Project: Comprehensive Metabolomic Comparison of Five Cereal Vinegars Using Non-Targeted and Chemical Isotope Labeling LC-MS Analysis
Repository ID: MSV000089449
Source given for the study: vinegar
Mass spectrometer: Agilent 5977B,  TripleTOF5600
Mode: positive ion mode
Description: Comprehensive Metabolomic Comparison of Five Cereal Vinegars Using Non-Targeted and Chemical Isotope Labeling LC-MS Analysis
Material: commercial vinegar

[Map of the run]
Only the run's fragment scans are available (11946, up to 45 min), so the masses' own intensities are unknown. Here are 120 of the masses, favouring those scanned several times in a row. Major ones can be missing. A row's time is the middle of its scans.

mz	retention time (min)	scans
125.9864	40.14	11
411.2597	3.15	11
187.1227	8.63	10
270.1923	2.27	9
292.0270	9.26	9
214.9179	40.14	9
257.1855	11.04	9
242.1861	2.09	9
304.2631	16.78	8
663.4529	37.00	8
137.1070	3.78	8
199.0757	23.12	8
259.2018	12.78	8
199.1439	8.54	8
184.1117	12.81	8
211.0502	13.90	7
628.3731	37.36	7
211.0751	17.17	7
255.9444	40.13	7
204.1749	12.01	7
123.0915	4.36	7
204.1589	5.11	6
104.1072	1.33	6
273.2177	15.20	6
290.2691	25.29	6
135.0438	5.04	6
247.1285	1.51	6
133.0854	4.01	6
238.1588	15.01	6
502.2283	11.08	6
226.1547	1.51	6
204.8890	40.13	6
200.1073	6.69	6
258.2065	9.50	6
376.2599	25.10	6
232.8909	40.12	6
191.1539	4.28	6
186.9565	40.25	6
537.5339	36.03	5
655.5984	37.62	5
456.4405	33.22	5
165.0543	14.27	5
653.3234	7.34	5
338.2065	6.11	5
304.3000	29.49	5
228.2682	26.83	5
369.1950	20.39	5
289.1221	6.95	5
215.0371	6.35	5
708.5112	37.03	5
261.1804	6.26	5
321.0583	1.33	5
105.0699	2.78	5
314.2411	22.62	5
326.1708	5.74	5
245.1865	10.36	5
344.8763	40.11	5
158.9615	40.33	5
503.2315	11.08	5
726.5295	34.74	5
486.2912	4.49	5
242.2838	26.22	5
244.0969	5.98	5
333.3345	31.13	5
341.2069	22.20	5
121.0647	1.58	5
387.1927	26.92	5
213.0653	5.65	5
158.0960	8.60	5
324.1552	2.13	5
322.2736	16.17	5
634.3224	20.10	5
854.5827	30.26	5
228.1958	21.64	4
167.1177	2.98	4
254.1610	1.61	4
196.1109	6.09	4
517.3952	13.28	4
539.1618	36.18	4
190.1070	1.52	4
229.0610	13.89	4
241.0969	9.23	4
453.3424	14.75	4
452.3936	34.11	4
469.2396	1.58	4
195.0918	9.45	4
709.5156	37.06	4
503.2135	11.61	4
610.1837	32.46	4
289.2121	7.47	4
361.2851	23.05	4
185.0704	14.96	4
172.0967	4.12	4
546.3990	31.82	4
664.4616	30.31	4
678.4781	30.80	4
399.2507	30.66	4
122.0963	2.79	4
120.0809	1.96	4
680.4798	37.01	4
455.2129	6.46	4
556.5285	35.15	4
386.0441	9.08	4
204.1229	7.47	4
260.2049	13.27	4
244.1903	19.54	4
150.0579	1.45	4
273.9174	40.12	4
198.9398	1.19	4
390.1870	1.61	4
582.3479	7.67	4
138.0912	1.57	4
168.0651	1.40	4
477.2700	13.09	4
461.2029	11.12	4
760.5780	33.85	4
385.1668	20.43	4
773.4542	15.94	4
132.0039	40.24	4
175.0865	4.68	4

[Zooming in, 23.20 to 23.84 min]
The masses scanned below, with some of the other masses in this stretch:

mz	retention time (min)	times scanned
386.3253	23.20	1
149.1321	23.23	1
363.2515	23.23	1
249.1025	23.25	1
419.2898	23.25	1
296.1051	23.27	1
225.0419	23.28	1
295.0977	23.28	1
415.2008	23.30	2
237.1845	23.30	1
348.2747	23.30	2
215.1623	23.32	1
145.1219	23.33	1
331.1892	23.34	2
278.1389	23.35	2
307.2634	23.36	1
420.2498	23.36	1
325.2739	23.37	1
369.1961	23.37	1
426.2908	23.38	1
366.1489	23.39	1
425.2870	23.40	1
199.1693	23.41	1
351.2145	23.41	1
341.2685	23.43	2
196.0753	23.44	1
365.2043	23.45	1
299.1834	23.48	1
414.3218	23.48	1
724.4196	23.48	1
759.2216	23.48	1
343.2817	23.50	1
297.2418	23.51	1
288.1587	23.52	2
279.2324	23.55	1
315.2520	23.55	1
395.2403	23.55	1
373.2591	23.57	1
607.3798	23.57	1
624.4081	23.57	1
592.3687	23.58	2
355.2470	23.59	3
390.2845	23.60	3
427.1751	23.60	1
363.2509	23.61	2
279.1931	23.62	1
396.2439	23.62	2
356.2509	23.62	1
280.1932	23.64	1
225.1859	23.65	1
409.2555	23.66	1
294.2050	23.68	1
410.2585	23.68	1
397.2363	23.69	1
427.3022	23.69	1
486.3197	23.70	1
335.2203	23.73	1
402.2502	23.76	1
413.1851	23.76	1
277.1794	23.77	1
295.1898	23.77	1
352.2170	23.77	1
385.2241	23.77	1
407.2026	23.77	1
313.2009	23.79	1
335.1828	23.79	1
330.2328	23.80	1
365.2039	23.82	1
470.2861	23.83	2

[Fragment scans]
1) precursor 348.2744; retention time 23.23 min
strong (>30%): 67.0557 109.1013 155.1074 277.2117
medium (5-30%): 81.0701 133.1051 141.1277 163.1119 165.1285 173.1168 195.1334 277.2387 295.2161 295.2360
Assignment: C18H38NO5+; most likely C18H34O5 as [M+NH4]+. No structure assigned. Confidence 0.90. Likely class: Fatty Acyls.
Peak assignments:
  277.2387 C15H33O4+ (C3H5NO lost)
  173.1168 C9H17O3+
  165.1285 C11H17O+
  163.1119 C11H15O+
  155.1074 C9H15O2+
  141.1277 C9H17O+
  109.1013 C8H13+
  81.0701 C6H9+

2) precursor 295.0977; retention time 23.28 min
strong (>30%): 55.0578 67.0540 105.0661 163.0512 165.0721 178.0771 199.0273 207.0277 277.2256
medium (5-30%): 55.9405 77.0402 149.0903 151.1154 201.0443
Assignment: Low-mass fragments fit 67.0540 C5H7+. No confident formula. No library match.

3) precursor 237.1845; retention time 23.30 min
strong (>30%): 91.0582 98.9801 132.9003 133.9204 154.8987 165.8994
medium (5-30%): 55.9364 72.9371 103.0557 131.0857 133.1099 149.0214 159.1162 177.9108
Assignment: No confident formula. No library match.

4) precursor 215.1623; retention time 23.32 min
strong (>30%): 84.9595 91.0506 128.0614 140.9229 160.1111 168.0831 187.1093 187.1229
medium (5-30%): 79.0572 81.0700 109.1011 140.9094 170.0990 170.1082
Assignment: Low-mass fragments fit 109.1011 C8H13+, 81.0700 C6H9+. No confident formula. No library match.

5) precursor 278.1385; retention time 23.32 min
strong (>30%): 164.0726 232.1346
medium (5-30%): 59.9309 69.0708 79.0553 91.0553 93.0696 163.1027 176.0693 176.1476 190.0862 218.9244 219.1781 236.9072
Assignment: C15H20NO4+; most likely C15H19NO4 as [M+H]+. No structure assigned. Confidence 0.99.
Peak assignments:
  232.1346 C14H18NO2+ (CH2O2 lost)
  190.0862 C11H12NO2+ (C4H8O2 lost)
  93.0696 C7H9+
  91.0553 C7H7+
  79.0553 C6H7+
  69.0708 C5H9+

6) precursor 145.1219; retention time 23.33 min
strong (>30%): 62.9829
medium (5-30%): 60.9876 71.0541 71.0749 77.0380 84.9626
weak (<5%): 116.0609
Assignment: C8H17O2+; most likely C8H16O2 as [M+H]+. No structure assigned. Some main peaks are unassigned, so the spectrum may be mixed.

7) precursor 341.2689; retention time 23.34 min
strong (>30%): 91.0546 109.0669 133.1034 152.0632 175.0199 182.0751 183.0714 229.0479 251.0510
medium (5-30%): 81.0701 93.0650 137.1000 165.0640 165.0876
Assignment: Best ion formula, uncertain: C20H37O4+. A better scan would help confirm this.

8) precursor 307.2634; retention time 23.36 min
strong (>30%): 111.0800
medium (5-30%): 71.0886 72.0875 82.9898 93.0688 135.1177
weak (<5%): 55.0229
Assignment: Best ion formula, uncertain: C20H35O2+. Confidence 0.74.
Peak assignments:
  135.1177 C10H15+
  111.0800 C7H11O+

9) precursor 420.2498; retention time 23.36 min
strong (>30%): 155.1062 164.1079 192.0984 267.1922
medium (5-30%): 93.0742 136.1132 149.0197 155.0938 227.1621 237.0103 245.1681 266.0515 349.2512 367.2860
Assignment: Low-mass fragments fit 164.1079 C10H14NO+, 136.1132 C9H14N+. No confident formula. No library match.

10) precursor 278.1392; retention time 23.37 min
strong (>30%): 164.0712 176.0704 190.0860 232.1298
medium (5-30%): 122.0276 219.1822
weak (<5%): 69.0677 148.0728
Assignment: C15H20NO4+; most likely C15H19NO4 as [M+H]+. No structure assigned. A better scan would help confirm this. Confidence 0.89.
Peak assignments:
  190.0860 C11H12NO2+ (C4H8O2 lost)
  176.0704 C10H10NO2+
  164.0712 C9H10NO2+

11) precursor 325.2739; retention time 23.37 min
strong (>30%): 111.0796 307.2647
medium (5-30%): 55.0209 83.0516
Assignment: Best ion formula, uncertain: C20H37O3+. Confidence 0.84.
Peak assignments:
  307.2647 C20H35O2+ (H2O lost)
  111.0796 C7H11O+

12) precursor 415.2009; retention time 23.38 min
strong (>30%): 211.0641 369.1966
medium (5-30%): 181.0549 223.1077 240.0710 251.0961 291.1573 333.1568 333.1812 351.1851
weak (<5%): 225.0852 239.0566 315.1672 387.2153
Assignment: Mass differences fit CH2O2 to 369.1966. Tentative formulas, best first: C18H31N4O5S+ 0.09. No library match.

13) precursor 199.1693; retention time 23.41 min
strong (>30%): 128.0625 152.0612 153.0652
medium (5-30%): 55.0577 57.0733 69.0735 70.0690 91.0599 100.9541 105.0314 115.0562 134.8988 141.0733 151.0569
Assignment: Best ion formula, uncertain: C12H23O2+. Some main peaks are unassigned, so the spectrum may be mixed.

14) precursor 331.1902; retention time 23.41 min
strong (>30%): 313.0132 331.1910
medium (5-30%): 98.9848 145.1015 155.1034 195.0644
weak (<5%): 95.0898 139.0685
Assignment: Best ion formula, uncertain: C20H27O4+.

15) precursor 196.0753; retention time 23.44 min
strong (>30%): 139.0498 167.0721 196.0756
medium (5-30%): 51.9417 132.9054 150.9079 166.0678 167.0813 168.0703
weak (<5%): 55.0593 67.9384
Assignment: The ion is C13H10NO+.

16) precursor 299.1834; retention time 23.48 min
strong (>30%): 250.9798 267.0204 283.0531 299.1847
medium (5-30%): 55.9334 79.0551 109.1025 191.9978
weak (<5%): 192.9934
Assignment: Best ion formula, uncertain: C14H28NaO5+. This ion alone may not settle the call. Some main peaks are unassigned, so the spectrum may be mixed.

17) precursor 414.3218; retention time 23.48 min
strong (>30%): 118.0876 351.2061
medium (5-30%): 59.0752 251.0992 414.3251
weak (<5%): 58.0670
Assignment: Best ion formula, uncertain: C23H44NO5+. A better scan would help confirm this. Confidence 0.70.
Peak assignments:
  414.3251 C23H44NO5+ (precursor)
  118.0876 C5H12NO2+

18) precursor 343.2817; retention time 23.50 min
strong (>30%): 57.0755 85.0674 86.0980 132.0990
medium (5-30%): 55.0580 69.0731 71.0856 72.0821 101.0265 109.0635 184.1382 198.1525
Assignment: Low-mass fragments fit 72.0821 C4H10N+, 71.0856 C5H11+. No confident formula. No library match.

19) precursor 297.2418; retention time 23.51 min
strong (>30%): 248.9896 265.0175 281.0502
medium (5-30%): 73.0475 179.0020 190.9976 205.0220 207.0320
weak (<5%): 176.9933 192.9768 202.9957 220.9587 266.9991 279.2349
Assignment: Reads as siloxane background ion. Confidence 0.95.

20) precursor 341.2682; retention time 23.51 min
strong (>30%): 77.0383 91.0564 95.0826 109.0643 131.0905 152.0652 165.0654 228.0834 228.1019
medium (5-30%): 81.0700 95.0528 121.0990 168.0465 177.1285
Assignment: Best ion formula, uncertain: C20H37O4+. Some main peaks are unassigned, so the spectrum may be mixed.

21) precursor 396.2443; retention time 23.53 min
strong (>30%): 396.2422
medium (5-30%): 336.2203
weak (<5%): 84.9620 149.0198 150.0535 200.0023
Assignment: Best ion formula, uncertain: C20H36NaO6+. What was isolated is the M+1 isotope of that ion.

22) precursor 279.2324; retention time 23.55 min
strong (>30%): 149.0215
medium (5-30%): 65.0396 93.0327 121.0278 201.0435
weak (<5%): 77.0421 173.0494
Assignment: Best ion formula, uncertain: C18H31O2+. May be an in-source fragment. Some main peaks are unassigned, so the spectrum may be mixed.

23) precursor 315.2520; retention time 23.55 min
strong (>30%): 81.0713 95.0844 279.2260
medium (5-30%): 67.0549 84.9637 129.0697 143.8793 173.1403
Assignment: Best ion formula, uncertain: C18H35O4+. A better scan would help confirm this.

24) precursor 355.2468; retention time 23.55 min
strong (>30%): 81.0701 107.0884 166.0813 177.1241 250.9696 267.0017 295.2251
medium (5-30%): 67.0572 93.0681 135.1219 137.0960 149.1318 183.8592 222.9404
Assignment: Low-mass fragments fit 81.0701 C6H9+. No confident formula. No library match.

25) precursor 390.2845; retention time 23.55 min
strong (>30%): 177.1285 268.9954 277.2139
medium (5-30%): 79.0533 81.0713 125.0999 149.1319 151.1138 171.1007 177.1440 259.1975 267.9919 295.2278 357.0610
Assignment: Best ion formula, uncertain: C20H40NO6+.

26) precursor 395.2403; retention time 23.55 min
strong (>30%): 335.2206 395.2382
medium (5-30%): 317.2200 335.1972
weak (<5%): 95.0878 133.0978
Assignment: Best ion formula, uncertain: C20H36NaO6+. Confidence 0.88.
Peak assignments:
  395.2382 C20H36NaO6+ (precursor)
  335.2206 C18H32NaO4+ (C2H4O2 lost)

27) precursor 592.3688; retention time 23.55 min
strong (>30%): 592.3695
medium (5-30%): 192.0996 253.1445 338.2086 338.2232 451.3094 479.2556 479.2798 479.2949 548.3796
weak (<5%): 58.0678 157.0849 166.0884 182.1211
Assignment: Likely Roseotoxin B, C=CCC1OC(=O)CCN=C(O)C(C)N(C)C(=O)C(C(C)C)N(C)C(=O)C(C(C)CC)N=C(O)C2C(C)CCN2C1=O or a close isomer (C30H49N5O7, [M+H]+). A better scan would help confirm this. Confidence 0.74.
Peak assignments:
  592.3695 C30H50N5O7+ (precursor)
  548.3796 C29H50N5O5+ (CO2 lost)
  479.2949 C29H39N2O4+
  338.2232 C21H28N3O+
  338.2086 C17H28N3O4+

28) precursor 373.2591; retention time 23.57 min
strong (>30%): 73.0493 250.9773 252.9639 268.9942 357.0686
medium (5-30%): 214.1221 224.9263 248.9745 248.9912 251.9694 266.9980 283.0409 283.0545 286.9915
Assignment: Best ion formula, uncertain: C20H37O6+. This ion alone may not settle the call. Some main peaks are unassigned, so the spectrum may be mixed.

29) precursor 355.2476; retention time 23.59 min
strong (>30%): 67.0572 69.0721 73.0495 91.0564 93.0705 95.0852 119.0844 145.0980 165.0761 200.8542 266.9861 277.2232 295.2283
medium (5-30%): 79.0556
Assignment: Mass differences fit C2H4O2 to 295.2283. Low-mass fragments fit 95.0852 C7H11+, 93.0705 C7H9+. No confident formula. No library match.

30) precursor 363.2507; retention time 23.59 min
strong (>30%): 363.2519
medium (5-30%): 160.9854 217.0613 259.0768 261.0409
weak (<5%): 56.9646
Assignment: Best ion formula, uncertain: C20H36NaO4+. This ion alone may not settle the call.

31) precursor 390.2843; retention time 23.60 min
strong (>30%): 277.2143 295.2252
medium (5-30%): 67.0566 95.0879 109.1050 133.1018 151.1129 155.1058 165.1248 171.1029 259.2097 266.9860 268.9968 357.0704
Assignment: Best ion formula, uncertain: C20H40NO6+. This ion alone may not settle the call.

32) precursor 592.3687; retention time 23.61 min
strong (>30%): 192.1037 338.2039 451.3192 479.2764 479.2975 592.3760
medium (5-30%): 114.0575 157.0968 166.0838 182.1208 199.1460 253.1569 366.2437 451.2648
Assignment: Likely Roseotoxin B, C=CCC1OC(=O)CCN=C(O)C(C)N(C)C(=O)C(C(C)C)N(C)C(=O)C(C(C)CC)N=C(O)C2C(C)CCN2C1=O or a close isomer (C30H49N5O7, [M+H]+). Confidence 0.70. Likely class: Peptidomimetics. A better scan would help confirm this.
Peak assignments:
  592.3760 C30H50N5O7+ (precursor)
  479.2975 C25H41N3O6+•
  479.2764 C25H39N2O7+
  451.3192 C25H43N2O5+
  366.2437 C24H32NO2+
  338.2039 C12H28N5O6+
  253.1569 C13H21N2O3+
  199.1460 C10H19N2O2+
  192.1037 C11H14NO2+
  157.0968 C7H13N2O2+

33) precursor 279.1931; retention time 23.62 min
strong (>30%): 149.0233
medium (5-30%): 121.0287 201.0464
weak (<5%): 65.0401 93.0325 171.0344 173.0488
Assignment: Tentative formulas, best first: C17H27O3+ 0.15. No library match.

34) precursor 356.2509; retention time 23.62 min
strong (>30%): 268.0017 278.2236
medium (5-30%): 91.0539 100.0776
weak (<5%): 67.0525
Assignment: Best ion formula, uncertain: C20H35O5+. What was isolated is the M+1 isotope of that ion.

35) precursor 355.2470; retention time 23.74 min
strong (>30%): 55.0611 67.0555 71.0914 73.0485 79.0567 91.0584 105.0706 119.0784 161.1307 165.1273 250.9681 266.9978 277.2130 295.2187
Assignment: Best ion formula, uncertain: C20H35O5+. Some main peaks are unassigned, so the spectrum may be mixed.

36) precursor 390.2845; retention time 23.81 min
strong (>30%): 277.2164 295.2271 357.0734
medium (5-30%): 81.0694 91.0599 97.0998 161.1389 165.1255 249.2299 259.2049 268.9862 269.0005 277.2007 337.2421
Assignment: C20H40NO6+; most likely C20H36O6 as [M+NH4]+. No structure assigned. Confidence 0.75.
Peak assignments:
  295.2271 C18H31O3+
  277.2164 C18H29O2+
  277.2007 C14H29O5+
  259.2049 C18H27O+
  81.0694 C6H9+

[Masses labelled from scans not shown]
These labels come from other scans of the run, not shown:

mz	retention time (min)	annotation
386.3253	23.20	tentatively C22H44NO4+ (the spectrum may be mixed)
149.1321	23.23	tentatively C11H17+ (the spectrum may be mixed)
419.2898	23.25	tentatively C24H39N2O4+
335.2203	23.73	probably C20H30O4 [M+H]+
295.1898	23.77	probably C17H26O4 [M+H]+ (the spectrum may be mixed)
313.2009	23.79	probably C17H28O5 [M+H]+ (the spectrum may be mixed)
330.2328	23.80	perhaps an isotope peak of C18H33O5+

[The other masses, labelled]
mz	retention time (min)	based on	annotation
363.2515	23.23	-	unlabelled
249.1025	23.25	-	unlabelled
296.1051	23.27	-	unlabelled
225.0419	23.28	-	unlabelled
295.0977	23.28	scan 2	unlabelled
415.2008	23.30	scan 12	unlabelled
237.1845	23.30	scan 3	unlabelled
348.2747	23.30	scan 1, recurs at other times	probably C18H34O5 [M+NH4]+ (perhaps background, or a peak's tail)
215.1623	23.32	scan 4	unlabelled
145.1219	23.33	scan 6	probably C8H16O2 [M+H]+ (the spectrum may be mixed)
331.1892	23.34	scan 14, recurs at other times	tentatively C20H27O4+ (perhaps background, or a peak's tail)
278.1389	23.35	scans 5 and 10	probably C15H19NO4 [M+H]+
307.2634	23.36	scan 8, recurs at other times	tentatively C20H35O2+ (perhaps background, or a peak's tail)
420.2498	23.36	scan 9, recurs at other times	unlabelled (perhaps background, or a peak's tail)
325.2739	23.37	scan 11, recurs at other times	tentatively C20H37O3+ (perhaps background, or a peak's tail)
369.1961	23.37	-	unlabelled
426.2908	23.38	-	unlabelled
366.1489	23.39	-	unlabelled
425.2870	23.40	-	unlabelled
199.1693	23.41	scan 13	tentatively C12H23O2+ (the spectrum may be mixed)
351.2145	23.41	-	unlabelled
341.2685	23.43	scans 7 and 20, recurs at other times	tentatively C20H37O4+ (perhaps background, or a peak's tail)
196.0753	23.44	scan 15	probably C13H10NO+
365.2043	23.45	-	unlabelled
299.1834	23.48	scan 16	tentatively C14H28NaO5+ (the spectrum may be mixed)
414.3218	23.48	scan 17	tentatively C23H44NO5+
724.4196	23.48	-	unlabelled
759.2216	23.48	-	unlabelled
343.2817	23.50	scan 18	unlabelled
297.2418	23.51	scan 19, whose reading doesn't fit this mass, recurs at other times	unlabelled (perhaps background, or a peak's tail)
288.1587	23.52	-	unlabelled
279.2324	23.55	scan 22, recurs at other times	tentatively C18H31O2+ (the spectrum may be mixed) (perhaps background, or a peak's tail)
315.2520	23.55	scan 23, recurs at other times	tentatively C18H35O4+ (perhaps background, or a peak's tail)
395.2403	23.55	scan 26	tentatively C20H36NaO6+
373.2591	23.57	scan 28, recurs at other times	tentatively C20H37O6+ (the spectrum may be mixed) (perhaps background, or a peak's tail)
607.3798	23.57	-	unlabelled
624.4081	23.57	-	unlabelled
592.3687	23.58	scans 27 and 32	likely Roseotoxin B or an isomer, C30H49N5O7 [M+H]+
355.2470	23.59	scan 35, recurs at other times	tentatively C20H35O5+ (the spectrum may be mixed) (perhaps background, or a peak's tail)
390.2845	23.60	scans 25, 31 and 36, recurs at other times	probably C20H36O6 [M+NH4]+ (perhaps background, or a peak's tail)
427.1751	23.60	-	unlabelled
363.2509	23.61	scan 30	tentatively C20H36NaO4+
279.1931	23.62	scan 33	unlabelled
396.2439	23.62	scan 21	perhaps an isotope peak of C20H36NaO6+
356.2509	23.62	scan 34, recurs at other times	perhaps an isotope peak of C20H35O5+ (perhaps background, or a peak's tail)
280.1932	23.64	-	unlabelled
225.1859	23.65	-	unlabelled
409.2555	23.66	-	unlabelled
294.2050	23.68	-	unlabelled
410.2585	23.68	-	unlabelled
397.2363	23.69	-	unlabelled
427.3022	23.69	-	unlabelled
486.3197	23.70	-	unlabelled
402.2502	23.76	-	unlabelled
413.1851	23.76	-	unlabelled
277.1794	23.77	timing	probably [M+H-2H2O]+ of the molecule that gives 313.2009 (C17H28O5)
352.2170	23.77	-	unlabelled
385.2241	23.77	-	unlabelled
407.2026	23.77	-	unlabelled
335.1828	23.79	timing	probably [M+Na]+ of the molecule that gives 313.2009 (C17H28O5)
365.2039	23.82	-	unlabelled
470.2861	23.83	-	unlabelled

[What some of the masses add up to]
- At 23.79 min, 3 masses probably come from one molecule, C17H28O5: 313.2009 [M+H]+, 335.1828 [M+Na]+ and 277.1794 [M+H-2H2O]+.